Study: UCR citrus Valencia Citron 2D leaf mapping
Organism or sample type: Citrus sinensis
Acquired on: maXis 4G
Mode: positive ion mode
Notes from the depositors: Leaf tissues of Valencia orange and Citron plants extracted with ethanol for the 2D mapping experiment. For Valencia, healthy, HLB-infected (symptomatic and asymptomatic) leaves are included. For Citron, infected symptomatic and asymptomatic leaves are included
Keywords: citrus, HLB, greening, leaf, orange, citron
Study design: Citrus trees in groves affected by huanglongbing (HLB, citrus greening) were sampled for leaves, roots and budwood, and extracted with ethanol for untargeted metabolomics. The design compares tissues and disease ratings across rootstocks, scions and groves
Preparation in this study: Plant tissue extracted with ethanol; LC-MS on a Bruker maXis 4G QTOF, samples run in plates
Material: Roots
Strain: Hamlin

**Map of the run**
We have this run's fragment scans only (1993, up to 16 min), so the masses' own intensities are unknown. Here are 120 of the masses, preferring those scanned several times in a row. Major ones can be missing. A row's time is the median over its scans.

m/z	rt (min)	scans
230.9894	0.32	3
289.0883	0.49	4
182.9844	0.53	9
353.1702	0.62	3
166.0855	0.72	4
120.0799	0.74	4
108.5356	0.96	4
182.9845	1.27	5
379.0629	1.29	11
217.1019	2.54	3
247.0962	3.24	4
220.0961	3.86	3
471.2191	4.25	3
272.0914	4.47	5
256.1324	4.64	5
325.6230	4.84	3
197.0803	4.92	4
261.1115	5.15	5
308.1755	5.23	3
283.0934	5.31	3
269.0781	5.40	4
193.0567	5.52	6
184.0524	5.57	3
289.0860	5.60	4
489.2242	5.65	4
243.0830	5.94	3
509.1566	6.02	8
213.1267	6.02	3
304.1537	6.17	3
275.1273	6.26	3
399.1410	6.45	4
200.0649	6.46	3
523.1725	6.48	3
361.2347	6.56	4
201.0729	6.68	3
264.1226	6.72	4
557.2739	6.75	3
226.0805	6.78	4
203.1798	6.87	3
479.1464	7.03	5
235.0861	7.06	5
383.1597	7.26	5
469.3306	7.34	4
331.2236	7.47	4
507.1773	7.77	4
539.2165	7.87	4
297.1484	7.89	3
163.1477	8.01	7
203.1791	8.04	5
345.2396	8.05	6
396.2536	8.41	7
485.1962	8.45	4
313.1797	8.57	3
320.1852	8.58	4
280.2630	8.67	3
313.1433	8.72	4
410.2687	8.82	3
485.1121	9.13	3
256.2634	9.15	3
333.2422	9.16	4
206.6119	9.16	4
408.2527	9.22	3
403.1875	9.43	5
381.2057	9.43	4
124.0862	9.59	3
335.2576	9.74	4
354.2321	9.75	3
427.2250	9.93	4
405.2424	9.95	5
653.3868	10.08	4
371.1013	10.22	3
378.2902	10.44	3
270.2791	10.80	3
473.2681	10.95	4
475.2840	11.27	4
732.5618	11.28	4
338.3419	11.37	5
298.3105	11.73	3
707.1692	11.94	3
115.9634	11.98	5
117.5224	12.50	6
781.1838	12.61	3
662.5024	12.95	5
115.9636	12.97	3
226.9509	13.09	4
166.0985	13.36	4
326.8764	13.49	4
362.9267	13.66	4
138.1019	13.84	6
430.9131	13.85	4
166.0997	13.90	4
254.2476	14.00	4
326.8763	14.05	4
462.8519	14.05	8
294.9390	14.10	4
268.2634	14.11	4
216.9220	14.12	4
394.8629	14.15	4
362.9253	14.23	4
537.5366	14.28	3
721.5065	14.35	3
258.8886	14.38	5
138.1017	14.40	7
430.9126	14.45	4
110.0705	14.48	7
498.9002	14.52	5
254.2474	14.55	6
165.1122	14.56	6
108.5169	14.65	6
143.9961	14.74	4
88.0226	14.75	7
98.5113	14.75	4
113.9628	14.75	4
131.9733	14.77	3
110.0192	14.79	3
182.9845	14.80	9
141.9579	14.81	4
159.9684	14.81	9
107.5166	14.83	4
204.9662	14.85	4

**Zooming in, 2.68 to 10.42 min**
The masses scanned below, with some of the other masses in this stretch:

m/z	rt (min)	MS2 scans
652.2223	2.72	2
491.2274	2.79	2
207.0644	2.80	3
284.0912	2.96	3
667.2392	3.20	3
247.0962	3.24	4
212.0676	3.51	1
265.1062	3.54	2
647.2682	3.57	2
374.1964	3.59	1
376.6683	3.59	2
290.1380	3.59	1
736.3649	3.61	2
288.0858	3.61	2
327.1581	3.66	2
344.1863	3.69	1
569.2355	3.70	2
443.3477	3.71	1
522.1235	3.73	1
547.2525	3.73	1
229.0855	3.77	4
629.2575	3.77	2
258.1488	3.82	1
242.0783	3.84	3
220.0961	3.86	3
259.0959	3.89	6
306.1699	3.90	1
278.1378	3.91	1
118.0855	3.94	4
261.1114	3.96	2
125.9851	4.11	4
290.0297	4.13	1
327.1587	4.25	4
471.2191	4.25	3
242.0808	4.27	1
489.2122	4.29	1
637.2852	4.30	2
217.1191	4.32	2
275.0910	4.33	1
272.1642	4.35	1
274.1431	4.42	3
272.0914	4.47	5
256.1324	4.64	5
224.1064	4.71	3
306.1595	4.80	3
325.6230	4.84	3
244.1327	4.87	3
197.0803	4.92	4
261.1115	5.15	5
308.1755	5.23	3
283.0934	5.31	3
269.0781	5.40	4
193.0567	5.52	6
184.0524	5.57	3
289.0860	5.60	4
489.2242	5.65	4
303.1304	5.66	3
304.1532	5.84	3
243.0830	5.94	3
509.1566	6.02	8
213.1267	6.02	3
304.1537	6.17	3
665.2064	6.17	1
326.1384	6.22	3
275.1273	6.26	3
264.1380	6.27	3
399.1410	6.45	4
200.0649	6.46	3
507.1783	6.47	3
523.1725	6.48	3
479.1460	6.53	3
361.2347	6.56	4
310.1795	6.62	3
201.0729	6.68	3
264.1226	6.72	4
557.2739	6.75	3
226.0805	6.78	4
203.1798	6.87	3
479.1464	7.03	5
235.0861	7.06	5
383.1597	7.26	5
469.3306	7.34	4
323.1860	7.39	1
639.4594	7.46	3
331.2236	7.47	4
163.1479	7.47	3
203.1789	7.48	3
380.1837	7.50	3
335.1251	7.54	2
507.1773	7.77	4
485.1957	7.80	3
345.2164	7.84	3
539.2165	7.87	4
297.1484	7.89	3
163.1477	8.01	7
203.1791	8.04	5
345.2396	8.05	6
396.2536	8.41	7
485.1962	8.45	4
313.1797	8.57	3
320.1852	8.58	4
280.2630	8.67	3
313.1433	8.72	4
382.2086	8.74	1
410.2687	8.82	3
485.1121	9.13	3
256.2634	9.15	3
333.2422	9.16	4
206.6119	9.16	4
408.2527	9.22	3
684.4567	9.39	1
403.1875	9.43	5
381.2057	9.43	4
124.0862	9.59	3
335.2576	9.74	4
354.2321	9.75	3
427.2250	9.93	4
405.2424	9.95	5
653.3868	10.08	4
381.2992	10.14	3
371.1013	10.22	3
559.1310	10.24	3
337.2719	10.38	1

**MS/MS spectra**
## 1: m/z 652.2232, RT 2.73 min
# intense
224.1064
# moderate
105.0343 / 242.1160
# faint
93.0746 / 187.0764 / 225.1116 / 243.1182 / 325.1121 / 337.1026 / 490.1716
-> Best ion formula, uncertain: C30H38NO15+.
Annotated peaks:
325.1121 C12H21O10+
242.1160 C15H16NO2+
224.1064 C15H14NO+
105.0343 C7H5O+

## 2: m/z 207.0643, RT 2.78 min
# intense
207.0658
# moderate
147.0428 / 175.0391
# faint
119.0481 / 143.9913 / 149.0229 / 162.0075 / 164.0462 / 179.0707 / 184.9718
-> [M+H-H2O]+ of C11H12O5, probably Sinapic acid, COc1cc(C=CC(=O)O)cc(OC)c1O. This scan alone may not settle the call.
Structure candidates for C11H12O5 [M+H-H2O]+, most likely first:
Sinapic acid, COc1cc(C=CC(=O)O)cc(OC)c1O, p=0.78
other, p=0.22
Annotated peaks:
207.0658 C11H11O4+ (precursor)
179.0707 C10H11O3+ loss of CO
175.0391 C10H7O3+ loss of CH4O
149.0229 C8H5O3+ loss of C3H6O
147.0428 C9H7O2+ coumaroyl acylium
119.0481 C8H7O+ loss of C3H4O3

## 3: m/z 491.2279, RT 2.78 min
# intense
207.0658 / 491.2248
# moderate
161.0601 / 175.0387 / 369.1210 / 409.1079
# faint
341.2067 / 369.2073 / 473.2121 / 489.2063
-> Best ion formula, uncertain: C26H35O9+.
Annotated peaks:
491.2248 C26H35O9+ (precursor)
473.2121 C26H33O8+ loss of H2O
341.2067 C22H29O3+ loss of C4H6O6
207.0658 C11H11O4+
175.0387 C10H7O3+
161.0601 C10H9O2+

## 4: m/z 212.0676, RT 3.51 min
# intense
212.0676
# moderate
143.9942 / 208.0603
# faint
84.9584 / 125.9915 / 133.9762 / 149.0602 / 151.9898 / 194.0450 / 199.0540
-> The ion is C11H11NNaO2+. Another ion of the same compound would help confirm this.

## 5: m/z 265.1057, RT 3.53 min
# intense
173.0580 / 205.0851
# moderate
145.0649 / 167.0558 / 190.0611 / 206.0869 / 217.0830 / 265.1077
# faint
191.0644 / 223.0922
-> Best ion formula, uncertain: C14H17O5+.
Annotated peaks:
265.1077 C14H17O5+ (precursor)
217.0830 C13H13O3+ loss of CH4O2
205.0851 C12H13O3+ loss of C2H4O2
173.0580 C11H9O2+ loss of C3H8O3
145.0649 C10H9O+ loss of C4H8O4

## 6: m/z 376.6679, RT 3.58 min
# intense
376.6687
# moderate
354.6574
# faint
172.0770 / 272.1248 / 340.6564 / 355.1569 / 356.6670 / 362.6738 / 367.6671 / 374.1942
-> Reads as inorganic or metal-containing ion. This scan alone may not settle the call.

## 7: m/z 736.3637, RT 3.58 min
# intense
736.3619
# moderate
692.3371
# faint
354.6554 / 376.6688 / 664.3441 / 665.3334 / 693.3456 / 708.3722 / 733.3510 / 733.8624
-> Best ion formula, uncertain: C35H51N7NaO9+.

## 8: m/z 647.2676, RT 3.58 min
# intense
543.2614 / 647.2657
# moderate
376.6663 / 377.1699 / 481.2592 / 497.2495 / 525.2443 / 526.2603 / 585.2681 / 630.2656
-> Best ion formula, uncertain: C31H44NaO13+.
Annotated peaks:
647.2657 C31H44NaO13+ (precursor)
585.2681 C30H42NaO10+ loss of CH2O3
543.2614 C30H39O9+
377.1699 C22H26NaO4+

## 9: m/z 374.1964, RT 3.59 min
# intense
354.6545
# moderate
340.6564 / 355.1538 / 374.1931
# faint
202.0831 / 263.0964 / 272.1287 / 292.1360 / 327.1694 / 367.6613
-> The ion is C21H28NO5+. This scan alone may not settle the call. Much of the strong signal is not assigned to this ion.

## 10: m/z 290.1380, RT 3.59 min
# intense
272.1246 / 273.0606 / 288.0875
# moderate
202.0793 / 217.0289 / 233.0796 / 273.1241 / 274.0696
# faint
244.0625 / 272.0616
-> Best ion formula, uncertain: C16H20NO4+. Much of the strong signal is not assigned to this ion.

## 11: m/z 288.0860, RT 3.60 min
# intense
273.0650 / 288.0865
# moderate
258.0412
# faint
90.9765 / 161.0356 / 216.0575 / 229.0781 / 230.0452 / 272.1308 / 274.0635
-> Likely formula C15H13NO5 ([M+H]+, ion C15H14NO5+).

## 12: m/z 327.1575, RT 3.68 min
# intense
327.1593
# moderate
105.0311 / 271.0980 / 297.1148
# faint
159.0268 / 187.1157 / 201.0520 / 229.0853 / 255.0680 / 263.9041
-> The ion is C20H23O4+. This scan alone may not settle the call.

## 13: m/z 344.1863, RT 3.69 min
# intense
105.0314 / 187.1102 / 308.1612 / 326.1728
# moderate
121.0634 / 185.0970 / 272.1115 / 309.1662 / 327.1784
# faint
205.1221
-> The ion is C20H26NO4+. This scan alone may not settle the call.
Annotated peaks:
326.1728 C20H24NO3+ loss of H2O
308.1612 C20H22NO2+ loss of 2 H2O
205.1221 C13H17O2+ loss of C7H9NO2
187.1102 C13H15O+ loss of C7H11NO3
121.0634 C8H9O+

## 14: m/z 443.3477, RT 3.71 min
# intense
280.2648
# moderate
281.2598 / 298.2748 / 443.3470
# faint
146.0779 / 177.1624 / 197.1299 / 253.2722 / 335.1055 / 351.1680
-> Best ion formula, uncertain: C24H47N2O5+.
Structure candidates for C24H46N2O5 [M+H]+, most likely first:
CCC1CCCC(C)CCC(OC2OC(C)C(O)C(N)C2O)C(CC)CCCNC1=O, p=0.37
CCC1CCCC(CC)C(=O)NCCCC(C)C(OC2OC(C)C(O)C(N)C2O)CC1, p=0.06
other, p=0.57
Annotated peaks:
443.3470 C24H47N2O5+ (precursor)
298.2748 C18H36NO2+ loss of C6H11NO3
281.2598 C17H33N2O+ loss of C7H14O4
280.2648 C18H34NO+ loss of C6H13NO4
197.1299 C15H17+
177.1624 C13H21+

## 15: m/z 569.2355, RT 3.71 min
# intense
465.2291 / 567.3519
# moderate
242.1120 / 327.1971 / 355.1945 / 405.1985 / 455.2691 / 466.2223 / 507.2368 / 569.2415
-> Best ion formula, uncertain: C29H38NaO10+. Another ion of the same compound would help confirm this.
Annotated peaks:
507.2368 C28H36NaO7+ loss of CH2O3
465.2291 C28H33O6+
405.1985 C24H30NaO4+ loss of C5H8O6
355.1945 C15H31O9+
327.1971 C14H31O8+

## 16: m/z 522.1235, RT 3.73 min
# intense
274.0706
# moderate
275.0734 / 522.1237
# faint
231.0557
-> Formula candidates: C23H24NO13+ 0.68; C15H30N3O13P2+ 0.16; C27H24NO8S+ 0.08.

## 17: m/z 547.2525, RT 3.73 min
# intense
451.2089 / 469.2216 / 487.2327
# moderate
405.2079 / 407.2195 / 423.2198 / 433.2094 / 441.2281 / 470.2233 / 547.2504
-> Best ion formula, uncertain: C29H39O10+.
Annotated peaks:
547.2504 C29H39O10+ (precursor)
487.2327 C27H35O8+ loss of C2H4O2
469.2216 C27H33O7+ loss of C2H6O3
451.2089 C27H31O6+
441.2281 C26H33O6+ loss of C3H6O4
407.2195 C26H31O4+ loss of C3H8O6

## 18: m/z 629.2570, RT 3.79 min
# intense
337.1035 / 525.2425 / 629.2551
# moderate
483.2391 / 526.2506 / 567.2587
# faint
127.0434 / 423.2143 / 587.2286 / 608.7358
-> Best ion formula, uncertain: C31H42NaO12+.
Annotated peaks:
629.2551 C31H42NaO12+ (precursor)
567.2587 C30H40NaO9+ loss of CH2O3

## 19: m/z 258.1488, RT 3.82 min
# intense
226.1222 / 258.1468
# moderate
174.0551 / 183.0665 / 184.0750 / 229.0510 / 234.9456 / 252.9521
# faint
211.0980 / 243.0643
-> Mass differences fit CH4O to 226.1222. Formula candidates: C16H20NO2+ 0.84. If right, neutral C16H19NO2, [M+H]+. Assuming C16H20NO2+: peaks explained: 226.1222 C15H16NO+, 184.0750 C12H10NO+, 174.0551 C10H8NO2+.

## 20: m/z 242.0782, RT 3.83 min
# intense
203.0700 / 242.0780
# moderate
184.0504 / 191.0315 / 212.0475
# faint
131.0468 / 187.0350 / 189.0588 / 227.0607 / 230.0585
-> Best ion formula, uncertain: C12H13NNaO3+. This scan alone may not settle the call.
Annotated peaks:
242.0780 C12H13NNaO3+ (precursor)
203.0700 C12H11O3+ loss of H2NNa
187.0350 C9H8NaO3+ loss of C3H5N
131.0468 C7H8NaO+ loss of C5H5NO2

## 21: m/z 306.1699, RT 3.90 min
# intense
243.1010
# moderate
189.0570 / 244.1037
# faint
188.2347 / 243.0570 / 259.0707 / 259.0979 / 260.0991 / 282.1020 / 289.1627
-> Best ion formula, uncertain: C17H24NO4+.
Annotated peaks:
243.1010 C15H15O3+

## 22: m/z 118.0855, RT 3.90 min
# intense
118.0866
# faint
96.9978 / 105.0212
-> Best ion formula, uncertain: C5H12NO2+. This scan alone may not settle the call.

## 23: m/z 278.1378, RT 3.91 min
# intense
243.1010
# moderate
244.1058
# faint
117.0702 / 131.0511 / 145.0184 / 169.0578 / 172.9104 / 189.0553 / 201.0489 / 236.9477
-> Likely formula C15H16O4 ([M+NH4]+, ion C15H20NO4+). This scan alone may not settle the call.
Structure candidates for C15H16O4 [M+NH4]+, most likely first:
Auraptenol, C=C(C)C(O)Cc1c(OC)ccc2ccc(=O)oc12, p=0.30
other, p=0.70
Annotated peaks:
243.1010 C15H15O3+ loss of H2O + NH3
189.0553 C11H9O3+ loss of C4H11NO
117.0702 C9H9+ loss of C6H11NO4

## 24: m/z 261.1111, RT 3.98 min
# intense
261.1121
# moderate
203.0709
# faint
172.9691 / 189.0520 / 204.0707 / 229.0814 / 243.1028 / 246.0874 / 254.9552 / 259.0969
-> Best ion formula, uncertain: C15H17O4+.
Annotated peaks:
261.1121 C15H17O4+ (precursor)
203.0709 C12H11O3+ loss of C3H6O

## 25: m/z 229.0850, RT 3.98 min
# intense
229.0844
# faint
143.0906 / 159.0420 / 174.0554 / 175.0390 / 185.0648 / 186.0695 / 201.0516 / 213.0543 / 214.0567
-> Best ion formula, uncertain: C14H13O3+.

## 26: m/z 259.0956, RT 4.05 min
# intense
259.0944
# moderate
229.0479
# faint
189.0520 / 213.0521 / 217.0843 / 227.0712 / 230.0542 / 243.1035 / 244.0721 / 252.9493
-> [M+H]+ of C15H14O4; a weak lead is Xanthoxyletin, COc1c2c(cc3oc(=O)ccc13)OC(C)(C)C=C2 or something close to it.

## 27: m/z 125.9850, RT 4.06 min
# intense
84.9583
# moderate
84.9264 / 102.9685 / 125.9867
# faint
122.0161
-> Reads as calcium adduct ion (CaC3H4NO2+). This scan alone may not settle the call.

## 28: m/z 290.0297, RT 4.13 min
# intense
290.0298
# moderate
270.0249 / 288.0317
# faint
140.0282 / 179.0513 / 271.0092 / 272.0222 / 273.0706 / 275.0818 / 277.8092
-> Best ion formula, uncertain: C11H8ClF3N3O+.

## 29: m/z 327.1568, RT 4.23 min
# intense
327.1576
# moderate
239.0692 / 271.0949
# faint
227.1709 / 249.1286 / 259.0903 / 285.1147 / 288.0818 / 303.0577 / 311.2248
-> The ion is C20H23O4+. This scan alone may not settle the call.

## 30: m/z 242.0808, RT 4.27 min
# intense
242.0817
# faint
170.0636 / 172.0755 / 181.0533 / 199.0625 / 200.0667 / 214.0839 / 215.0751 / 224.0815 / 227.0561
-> Best ion formula, uncertain: C14H12NO3+.
Annotated peaks:
242.0817 C14H12NO3+ (precursor)
214.0839 C13H12NO2+ loss of CO
172.0755 C11H10NO+ loss of C3H2O2

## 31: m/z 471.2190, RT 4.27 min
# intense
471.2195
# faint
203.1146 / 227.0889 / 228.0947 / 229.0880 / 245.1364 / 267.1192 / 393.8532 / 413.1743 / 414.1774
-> Likely formula C21H36O10 ([M+Na]+, ion C21H36NaO10+). This scan alone may not settle the call.
Annotated peaks:
471.2195 C21H36NaO10+ (precursor)
413.1743 C18H30NaO9+ loss of C3H6O

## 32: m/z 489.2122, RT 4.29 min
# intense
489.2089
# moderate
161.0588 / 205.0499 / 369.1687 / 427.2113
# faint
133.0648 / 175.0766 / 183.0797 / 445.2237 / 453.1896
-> Likely formula C26H32O9 ([M+H]+, ion C26H33O9+).
Structure candidates for C26H32O9 [M+H]+, most likely first:
isolimonoic acid, CC1(C)OCC2(C(O)CC(=O)O)C1CC(=O)C1(C)C2CCC2(C)C(c3ccoc3)OC(=O)C3OC321, p=0.20
CC1(C)OC(=O)CC(O)C2(C)C1CC(=O)C1(C)C2C(O)CC2(C)C(c3ccoc3)OC(=O)C3OC321, p=0.07
Ichangin, CC(C)(O)C1CC(=O)C2(C)C(CCC3(C)C(c4ccoc4)OC(=O)C4OC432)C12COC(=O)CC2O, p=0.05
other, p=0.68
Annotated peaks:
489.2089 C26H33O9+ (precursor)
453.1896 C26H29O7+ loss of 2 H2O
445.2237 C25H33O7+ loss of CO2
427.2113 C25H31O6+ loss of CH2O3
369.1687 C22H25O5+ loss of C4H8O4
205.0499 C11H9O4+
183.0797 C13H11O+
161.0588 C10H9O2+
133.0648 C9H9O+

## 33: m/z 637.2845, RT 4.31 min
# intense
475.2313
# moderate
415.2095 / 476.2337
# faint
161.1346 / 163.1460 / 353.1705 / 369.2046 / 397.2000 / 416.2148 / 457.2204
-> Likely formula C32H44O13 ([M+H]+, ion C32H45O13+).
Annotated peaks:
475.2313 C26H35O8+ loss of C6H10O5
457.2204 C26H33O7+ loss of C6H12O6
415.2095 C24H31O6+
397.2000 C24H29O5+
369.2046 C23H29O4+
353.1705 C22H25O4+
163.1460 C12H19+

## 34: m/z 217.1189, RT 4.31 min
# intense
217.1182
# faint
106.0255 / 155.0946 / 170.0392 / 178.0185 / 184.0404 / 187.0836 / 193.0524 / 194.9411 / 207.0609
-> The ion is C12H18NaO2+. Another ion of the same compound would help confirm this.

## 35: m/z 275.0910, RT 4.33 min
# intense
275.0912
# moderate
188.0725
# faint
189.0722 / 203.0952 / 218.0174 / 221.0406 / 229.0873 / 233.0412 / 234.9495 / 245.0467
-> Best ion formula, uncertain: C15H15O5+.

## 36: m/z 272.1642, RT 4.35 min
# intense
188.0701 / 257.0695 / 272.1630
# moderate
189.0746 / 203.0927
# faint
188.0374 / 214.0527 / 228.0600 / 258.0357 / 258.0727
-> Best ion formula, uncertain: C17H22NO2+.
Annotated peaks:
272.1630 C17H22NO2+ (precursor)
188.0701 C11H10NO2+ loss of C6H12

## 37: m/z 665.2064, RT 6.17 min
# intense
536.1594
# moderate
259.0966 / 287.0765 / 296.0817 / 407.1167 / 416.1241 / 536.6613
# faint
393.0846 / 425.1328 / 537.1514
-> Mass differences fit C5H7NO3 to 536.1594.

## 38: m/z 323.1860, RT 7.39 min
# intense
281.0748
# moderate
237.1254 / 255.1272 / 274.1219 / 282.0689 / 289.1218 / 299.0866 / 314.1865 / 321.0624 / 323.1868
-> Unknown.

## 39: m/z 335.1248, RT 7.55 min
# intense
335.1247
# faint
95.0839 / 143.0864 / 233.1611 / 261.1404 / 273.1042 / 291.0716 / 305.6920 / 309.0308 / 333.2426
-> The ion is C19H20NaO4+. Another ion of the same compound would help confirm this.

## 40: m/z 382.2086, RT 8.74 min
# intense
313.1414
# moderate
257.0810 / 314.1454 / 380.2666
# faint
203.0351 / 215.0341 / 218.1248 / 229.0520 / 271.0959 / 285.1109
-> Best ion formula, uncertain: C24H29O4+. What was isolated is the M+1 isotope of that ion.

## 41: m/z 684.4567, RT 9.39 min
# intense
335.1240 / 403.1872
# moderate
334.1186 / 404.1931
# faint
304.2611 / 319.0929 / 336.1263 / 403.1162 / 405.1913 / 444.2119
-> Formula candidates: C37H67NO8P+ 0.15.

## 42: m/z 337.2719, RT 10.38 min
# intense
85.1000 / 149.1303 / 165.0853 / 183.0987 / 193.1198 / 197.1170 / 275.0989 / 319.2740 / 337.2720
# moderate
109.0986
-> The ion is C21H37O3+. This scan alone may not settle the call.

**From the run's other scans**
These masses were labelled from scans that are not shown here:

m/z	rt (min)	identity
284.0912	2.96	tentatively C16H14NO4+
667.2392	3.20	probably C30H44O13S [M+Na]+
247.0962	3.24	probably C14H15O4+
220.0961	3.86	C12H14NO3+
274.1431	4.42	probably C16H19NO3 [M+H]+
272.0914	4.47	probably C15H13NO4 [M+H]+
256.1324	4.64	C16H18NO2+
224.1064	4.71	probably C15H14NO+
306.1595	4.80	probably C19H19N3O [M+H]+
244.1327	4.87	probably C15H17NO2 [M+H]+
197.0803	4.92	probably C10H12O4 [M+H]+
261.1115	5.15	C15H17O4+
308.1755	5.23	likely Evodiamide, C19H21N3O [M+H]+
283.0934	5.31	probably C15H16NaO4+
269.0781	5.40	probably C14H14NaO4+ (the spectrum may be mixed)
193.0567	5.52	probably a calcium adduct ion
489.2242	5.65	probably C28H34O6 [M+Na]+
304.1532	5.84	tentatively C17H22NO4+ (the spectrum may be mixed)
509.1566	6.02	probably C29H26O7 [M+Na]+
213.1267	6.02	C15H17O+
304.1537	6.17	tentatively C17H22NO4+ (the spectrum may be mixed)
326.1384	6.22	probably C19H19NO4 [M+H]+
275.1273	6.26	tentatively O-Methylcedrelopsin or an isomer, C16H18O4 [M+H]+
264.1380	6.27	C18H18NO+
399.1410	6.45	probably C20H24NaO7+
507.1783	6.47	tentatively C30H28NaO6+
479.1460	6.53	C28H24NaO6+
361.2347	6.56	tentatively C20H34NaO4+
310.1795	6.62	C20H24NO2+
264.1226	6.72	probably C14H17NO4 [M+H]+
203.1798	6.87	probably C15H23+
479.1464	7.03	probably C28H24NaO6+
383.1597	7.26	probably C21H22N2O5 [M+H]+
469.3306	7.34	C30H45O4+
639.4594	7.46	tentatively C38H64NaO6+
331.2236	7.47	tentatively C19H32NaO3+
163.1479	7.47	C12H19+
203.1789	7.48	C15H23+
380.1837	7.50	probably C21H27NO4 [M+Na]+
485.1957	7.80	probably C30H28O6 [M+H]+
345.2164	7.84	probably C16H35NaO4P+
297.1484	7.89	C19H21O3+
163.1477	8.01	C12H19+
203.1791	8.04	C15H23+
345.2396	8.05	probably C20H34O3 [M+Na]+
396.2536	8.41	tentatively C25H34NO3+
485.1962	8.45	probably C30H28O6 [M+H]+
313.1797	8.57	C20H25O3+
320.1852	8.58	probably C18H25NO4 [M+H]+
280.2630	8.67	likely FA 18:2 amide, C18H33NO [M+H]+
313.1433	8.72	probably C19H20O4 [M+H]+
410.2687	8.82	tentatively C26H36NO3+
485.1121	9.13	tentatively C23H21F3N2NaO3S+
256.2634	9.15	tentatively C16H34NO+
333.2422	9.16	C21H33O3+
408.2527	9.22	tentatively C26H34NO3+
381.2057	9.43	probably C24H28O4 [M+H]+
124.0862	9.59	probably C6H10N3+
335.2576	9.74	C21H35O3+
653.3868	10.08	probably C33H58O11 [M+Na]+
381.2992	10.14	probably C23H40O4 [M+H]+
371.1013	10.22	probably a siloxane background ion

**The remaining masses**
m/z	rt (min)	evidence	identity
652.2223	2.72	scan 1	tentatively C30H38NO15+
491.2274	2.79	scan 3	tentatively C26H35O9+
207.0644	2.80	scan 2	likely Sinapic acid, C11H12O5 [M+H-H2O]+
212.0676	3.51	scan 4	probably C11H11NNaO2+
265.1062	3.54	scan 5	tentatively C14H17O5+
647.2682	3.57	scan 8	tentatively C31H44NaO13+
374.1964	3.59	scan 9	probably C21H28NO5+ (the spectrum may be mixed)
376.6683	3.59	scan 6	probably an inorganic or metal-containing ion
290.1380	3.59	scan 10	tentatively C16H20NO4+ (the spectrum may be mixed)
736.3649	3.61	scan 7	tentatively C35H51N7NaO9+
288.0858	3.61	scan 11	probably C15H13NO5 [M+H]+
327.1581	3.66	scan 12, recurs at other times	probably C20H23O4+ (perhaps background, or a peak's tail)
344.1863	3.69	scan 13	probably C20H26NO4+
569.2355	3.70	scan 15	tentatively C29H38NaO10+
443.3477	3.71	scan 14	tentatively C24H47N2O5+
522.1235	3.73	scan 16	unknown
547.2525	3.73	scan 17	tentatively C29H39O10+
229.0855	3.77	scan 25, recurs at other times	tentatively C14H13O3+ (perhaps background, or a peak's tail)
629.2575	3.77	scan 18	tentatively C31H42NaO12+
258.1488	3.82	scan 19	unknown
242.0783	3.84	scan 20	tentatively C12H13NNaO3+
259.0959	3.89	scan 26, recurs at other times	tentatively Xanthoxyletin or an isomer, C15H14O4 [M+H]+ (perhaps background, or a peak's tail)
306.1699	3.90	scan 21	tentatively C17H24NO4+
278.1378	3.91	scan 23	probably C15H16O4 [M+NH4]+
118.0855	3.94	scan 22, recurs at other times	tentatively C5H12NO2+ (perhaps background, or a peak's tail)
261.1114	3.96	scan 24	tentatively C15H17O4+
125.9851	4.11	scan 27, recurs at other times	probably a calcium adduct ion (perhaps background, or a peak's tail)
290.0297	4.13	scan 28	tentatively C11H8ClF3N3O+
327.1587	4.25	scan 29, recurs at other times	probably C20H23O4+ (perhaps background, or a peak's tail)
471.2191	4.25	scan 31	probably C21H36O10 [M+Na]+
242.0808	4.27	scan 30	tentatively C14H12NO3+
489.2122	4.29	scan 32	probably C26H32O9 [M+H]+
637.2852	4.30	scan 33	probably C32H44O13 [M+H]+
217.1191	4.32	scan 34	probably C12H18NaO2+
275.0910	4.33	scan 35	tentatively C15H15O5+
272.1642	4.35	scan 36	tentatively C17H22NO2+
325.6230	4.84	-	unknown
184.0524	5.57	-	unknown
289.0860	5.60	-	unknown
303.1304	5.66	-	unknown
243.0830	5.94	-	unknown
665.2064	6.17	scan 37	unknown
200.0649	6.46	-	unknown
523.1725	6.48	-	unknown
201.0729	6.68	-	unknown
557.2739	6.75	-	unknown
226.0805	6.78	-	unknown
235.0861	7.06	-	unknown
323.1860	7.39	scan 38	unknown
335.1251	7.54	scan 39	probably C19H20NaO4+
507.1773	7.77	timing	probably [M+Na]+ of the molecule that gives 485.1957 (C30H28O6)
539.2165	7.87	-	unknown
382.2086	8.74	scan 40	perhaps an isotope peak of C24H29O4+
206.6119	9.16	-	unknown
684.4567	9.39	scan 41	unknown
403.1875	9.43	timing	probably [M+Na]+ of the molecule that gives 381.2057 (C24H28O4)
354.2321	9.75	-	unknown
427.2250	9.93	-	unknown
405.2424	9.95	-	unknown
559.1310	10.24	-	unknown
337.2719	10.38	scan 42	probably C21H37O3+

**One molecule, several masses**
- At 7.80 min, 2 masses probably come from one molecule, C30H28O6: 485.1957 [M+H]+ and 507.1773 [M+Na]+.
- At 9.43 min, 2 masses probably come from one molecule, C24H28O4: 381.2057 [M+H]+ and 403.1875 [M+Na]+.